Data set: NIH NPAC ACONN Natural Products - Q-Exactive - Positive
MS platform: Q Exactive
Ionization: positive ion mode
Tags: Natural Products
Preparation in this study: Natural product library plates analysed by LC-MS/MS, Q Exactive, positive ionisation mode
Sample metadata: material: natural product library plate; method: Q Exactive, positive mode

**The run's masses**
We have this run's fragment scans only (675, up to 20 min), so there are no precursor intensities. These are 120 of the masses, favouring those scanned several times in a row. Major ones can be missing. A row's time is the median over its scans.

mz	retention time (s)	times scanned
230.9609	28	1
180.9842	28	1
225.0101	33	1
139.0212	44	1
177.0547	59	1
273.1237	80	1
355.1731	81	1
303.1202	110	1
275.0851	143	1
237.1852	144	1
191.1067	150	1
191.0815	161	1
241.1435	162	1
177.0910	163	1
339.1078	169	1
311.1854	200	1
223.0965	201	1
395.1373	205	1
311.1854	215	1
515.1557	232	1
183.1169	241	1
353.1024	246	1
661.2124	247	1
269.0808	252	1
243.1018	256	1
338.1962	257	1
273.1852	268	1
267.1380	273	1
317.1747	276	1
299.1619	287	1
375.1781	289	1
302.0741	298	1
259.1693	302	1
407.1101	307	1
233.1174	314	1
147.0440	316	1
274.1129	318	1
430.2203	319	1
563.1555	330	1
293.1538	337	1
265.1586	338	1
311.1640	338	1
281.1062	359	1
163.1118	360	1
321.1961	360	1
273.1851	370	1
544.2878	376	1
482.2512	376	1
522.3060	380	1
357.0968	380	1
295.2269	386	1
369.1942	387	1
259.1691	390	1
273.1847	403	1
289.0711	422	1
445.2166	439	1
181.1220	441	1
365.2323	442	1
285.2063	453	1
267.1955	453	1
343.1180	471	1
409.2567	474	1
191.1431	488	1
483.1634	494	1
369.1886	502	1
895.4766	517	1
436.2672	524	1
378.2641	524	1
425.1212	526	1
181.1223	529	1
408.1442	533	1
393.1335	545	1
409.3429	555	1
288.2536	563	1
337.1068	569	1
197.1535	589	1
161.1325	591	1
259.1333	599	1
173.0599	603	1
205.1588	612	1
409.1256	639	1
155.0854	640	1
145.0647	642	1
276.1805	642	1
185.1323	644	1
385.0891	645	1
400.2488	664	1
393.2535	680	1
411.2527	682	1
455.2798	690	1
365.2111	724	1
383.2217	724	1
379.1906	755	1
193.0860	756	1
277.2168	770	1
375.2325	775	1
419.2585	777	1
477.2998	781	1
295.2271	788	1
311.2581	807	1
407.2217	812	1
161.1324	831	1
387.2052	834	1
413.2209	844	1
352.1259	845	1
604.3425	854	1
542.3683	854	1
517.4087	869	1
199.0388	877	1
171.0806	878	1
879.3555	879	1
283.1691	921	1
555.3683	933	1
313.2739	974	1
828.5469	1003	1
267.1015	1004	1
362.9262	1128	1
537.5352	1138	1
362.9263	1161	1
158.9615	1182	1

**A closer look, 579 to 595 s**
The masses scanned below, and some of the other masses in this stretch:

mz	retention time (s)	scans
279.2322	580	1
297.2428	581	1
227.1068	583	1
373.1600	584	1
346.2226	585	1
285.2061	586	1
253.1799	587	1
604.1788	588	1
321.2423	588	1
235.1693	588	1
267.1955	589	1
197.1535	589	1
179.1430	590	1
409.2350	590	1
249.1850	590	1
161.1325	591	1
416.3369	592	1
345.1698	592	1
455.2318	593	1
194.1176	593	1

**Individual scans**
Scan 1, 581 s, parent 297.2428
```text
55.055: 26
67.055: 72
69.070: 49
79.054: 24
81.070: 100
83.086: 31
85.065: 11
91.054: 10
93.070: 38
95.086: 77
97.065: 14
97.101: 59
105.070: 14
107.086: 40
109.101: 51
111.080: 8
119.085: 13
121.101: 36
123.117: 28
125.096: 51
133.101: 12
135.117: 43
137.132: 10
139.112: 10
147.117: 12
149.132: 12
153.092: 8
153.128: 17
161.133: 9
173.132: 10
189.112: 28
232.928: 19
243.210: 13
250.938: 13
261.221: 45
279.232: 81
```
A weak lead: FA 18:1;O2, C18H34O4, [M+H-H2O]+. (p = 0.54)

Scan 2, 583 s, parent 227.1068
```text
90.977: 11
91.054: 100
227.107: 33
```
Ion C15H15O2+, likely [M+H]+ of C15H14O2; structure open. (p = 0.89).
Ranked candidates for C15H14O2 [M+H]+: 1-(4-phenylmethoxyphenyl)ethanone, CC(=O)c1ccc(OCc2ccccc2)cc1 0.11; Benzyl phenylacetate, O=C(Cc1ccccc1)OCc1ccccc1 0.07; other 0.82

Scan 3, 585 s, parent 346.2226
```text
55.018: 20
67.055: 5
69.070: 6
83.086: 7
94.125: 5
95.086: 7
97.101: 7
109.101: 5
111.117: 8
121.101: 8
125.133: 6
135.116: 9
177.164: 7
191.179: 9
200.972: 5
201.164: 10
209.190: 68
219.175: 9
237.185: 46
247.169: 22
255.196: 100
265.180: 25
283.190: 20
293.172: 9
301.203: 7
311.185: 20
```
Formula C17H28O6, ion [M+NH4]+. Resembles 2-[(1S)-1-carboxyundecyl]-5-oxotetrahydrofuran-2-carboxylic acid (CCCCCCCCCCC(C(=O)O)C1(C(=O)O)CCC(=O)O1) but not peak for peak; possibly an isomer. Branching and double-bond position are not determined by this spectrum.

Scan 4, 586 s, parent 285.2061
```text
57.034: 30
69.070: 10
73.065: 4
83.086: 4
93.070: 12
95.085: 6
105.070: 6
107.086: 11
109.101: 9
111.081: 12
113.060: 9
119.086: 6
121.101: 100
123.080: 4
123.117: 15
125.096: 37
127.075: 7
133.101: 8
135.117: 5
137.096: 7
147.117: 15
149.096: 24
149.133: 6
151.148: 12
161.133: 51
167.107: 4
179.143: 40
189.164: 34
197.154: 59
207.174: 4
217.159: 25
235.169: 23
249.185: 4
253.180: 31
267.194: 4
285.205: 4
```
Composition C16H29O4+; not identified further. (p = 1.00)

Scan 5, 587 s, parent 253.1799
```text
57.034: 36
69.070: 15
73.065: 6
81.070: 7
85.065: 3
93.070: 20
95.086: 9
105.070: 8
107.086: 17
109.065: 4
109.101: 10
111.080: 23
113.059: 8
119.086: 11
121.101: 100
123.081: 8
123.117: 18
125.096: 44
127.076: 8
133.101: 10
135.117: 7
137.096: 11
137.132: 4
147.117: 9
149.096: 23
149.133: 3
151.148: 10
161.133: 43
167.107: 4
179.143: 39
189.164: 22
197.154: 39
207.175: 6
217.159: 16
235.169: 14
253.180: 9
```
Composition C15H25O3+; not identified further. (p = 0.99)

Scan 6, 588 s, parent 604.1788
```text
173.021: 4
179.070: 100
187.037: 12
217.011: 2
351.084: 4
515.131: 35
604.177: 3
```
Likely Amidepsine E, COc1cc(C)c(C(=O)Oc2cc(C)c(C(=O)Oc3cc(C)c(C(=O)NC(C)C(=O)O)c(O)c3)c(OC)c2)c(OC)c1 (C30H31NO11, [M+Na]+). (p = 0.75).
Ranked candidates for C30H31NO11 [M+Na]+: Amidepsine E, COc1cc(C)c(C(=O)Oc2cc(C)c(C(=O)Oc3cc(C)c(C(=O)NC(C)C(=O)O)c(O)c3)c(OC)c2)c(OC)c1 0.75; other 0.25

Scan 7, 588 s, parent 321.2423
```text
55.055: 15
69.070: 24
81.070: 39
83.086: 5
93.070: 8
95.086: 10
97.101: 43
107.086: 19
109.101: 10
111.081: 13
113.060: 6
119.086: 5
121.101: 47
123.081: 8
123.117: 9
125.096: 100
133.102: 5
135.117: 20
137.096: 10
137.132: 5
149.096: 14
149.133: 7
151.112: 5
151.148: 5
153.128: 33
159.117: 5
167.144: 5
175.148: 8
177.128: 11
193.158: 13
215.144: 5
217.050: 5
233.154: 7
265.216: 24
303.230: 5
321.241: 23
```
Assigned product ions: 153.128 C10H17O+, 125.096 C8H13O+, 121.101 C9H13+, 97.101 C7H13+, 81.070 C6H9+, 69.070 C5H9+. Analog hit: FA 18:3;O2 | [M+H-H2O]+ | delta +28.0313 | +C2H4. (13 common, 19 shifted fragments) That gives C20H33O3+. Treat the relationship as a lead only.

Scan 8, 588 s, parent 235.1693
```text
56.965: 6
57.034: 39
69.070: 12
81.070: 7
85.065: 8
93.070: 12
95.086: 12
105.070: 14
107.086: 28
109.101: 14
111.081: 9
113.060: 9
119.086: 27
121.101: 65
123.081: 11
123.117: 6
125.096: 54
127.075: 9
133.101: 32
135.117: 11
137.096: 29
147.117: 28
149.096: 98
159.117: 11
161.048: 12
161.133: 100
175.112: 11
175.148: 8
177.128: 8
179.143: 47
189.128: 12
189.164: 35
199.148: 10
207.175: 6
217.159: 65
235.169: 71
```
Composition C15H23O2+; not identified further. (p = 1.00)

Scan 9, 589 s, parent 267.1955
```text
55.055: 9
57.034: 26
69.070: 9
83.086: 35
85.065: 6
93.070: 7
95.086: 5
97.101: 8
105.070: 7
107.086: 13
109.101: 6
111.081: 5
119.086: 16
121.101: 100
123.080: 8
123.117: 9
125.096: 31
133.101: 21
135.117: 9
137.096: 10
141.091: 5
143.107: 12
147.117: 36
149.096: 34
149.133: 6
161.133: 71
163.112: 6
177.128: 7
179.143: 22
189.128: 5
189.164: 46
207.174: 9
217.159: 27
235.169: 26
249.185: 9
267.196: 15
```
Assigned ions: 161.133 C12H17+, 121.101 C9H13+. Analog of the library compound (CCCCCCC1OC23OC1CCC2CCC(O)C3O); mass difference -18.0106, -H2O. 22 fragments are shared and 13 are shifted. That gives C16H27O3+. Treat the relationship as a lead only.

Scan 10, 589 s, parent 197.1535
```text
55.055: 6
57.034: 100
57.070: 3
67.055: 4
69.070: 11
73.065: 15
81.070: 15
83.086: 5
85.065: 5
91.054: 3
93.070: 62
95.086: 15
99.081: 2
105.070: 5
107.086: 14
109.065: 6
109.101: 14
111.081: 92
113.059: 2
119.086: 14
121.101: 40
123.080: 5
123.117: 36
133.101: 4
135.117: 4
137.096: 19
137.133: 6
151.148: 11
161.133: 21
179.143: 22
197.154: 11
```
Composition C12H21O2+; not identified further. (p = 0.99)

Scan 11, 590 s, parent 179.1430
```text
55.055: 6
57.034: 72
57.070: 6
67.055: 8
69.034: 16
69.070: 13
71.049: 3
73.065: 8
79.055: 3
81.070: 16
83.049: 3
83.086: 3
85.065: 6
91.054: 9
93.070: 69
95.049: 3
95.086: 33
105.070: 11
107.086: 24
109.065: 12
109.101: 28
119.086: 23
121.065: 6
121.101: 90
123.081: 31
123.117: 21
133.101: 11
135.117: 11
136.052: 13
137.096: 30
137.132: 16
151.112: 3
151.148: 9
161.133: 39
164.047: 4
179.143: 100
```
Composition C12H19O+; not identified further. (p = 1.00)

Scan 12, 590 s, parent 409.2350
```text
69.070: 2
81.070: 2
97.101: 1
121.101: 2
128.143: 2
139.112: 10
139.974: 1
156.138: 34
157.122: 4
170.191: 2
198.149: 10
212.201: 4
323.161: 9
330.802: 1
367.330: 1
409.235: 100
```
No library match. No confident formula. Small ions: 157.122 C9H17O2+, 156.138 C9H18NO+, 139.112 C9H15O+, 128.143 C8H18N+, 121.101 C9H13+.

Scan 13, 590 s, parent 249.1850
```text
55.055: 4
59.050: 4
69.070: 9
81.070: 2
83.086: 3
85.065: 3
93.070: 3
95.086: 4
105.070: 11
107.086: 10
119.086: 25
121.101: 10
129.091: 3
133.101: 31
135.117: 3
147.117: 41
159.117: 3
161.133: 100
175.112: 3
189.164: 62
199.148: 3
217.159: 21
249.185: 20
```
Fragments: 189.164 C14H21+, 161.133 C12H17+. Composition C16H25O2+; not identified further. (p = 1.00)

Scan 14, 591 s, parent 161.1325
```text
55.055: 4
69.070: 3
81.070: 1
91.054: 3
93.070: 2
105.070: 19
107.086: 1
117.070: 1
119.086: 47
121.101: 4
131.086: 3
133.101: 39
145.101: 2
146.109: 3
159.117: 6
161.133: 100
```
Assigned ions: 133.101 C10H13+, 119.086 C9H11+. Composition C12H17+; not identified further. (p = 1.00)

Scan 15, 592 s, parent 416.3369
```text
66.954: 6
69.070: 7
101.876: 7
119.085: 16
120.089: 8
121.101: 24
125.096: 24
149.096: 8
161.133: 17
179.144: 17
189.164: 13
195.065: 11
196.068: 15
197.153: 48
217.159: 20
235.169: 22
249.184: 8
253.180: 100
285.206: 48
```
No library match. Formula candidates: C23H46NO5+, score 0.66. Small ions: 161.133 C12H17+, 149.096 C10H13O+, 125.096 C8H13O+, 121.101 C9H13+, 119.085 C9H11+.

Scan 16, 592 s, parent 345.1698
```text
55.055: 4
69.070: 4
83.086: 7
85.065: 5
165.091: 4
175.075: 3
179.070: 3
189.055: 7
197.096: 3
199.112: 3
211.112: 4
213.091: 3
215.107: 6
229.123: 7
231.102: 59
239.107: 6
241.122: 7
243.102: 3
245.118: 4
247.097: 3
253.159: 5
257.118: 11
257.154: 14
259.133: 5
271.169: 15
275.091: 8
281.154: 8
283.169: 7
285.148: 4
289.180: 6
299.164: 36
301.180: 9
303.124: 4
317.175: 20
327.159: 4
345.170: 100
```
Tentative: Galdosol (C20H24O5, [M+H]+), CC(C)c1cc2c(c(O)c1O)C13CCCC(C)(C)C1C(OC3=O)C2=O, or a close isomer. Compound class: Lipids and lipid-like molecules / Prenol lipids.

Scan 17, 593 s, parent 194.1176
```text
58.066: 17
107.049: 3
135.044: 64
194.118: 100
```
Tentatively (4-carboxyphenyl)methyl-trimethylazanium, C[N+](C)(C)Cc1ccc(C(=O)O)cc1 (C11H16NO2, [M]+). (p = 0.58).
Ranked candidates for C11H16NO2 [M]+: (4-carboxyphenyl)methyl-trimethylazanium, C[N+](C)(C)Cc1ccc(C(=O)O)cc1 0.58; (3-carboxyphenyl)methyl-trimethylazanium, C[N+](C)(C)Cc1cccc(C(=O)O)c1 0.06; other 0.36

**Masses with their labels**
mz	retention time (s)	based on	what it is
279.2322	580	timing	probably [M+H-2H2O]+ of the molecule that gives 297.2428 (tentatively FA 18:1;O2)
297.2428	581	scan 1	tentatively FA 18:1;O2, C18H34O4 [M+H-H2O]+
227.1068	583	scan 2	probably C15H14O2 [M+H]+
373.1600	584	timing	probably [M+2Na-H]+ of the molecule that gives 346.2226 (C17H28O6)
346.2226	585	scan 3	tentatively 2-[(1S)-1-carboxyundecyl]-5-oxotetrahydrofuran-2-carboxylic acid or an isomer, C17H28O6 [M+NH4]+
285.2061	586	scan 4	C16H29O4+
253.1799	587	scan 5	C15H25O3+
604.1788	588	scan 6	likely Amidepsine E, C30H31NO11 [M+Na]+
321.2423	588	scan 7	C20H33O3+
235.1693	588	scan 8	C15H23O2+
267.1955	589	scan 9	C16H27O3+
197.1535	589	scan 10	C12H21O2+
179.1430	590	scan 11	C12H19O+
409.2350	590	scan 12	not assigned
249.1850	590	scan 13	C16H25O2+
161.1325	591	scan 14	C12H17+
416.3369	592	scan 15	not assigned
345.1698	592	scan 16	tentatively Galdosol or an isomer, C20H24O5 [M+H]+
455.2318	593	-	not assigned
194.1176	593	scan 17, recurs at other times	tentatively (4-carboxyphenyl)methyl-trimethylazanium, C11H16NO2 [M]+, usually a lab contaminant (perhaps background, or a peak's tail)

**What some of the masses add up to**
- At 581 s, 2 masses probably come from one molecule, tentatively FA 18:1;O2 (C18H34O4): 297.2428 [M+H-H2O]+ and 279.2322 [M+H-2H2O]+.
- At 585 s, 2 masses probably come from one molecule, tentatively 2-[(1S)-1-carboxyundecyl]-5-oxotetrahydrofuran-2-carboxylic acid or an isomer (C17H28O6): 346.2226 [M+NH4]+ and 373.1600 [M+2Na-H]+.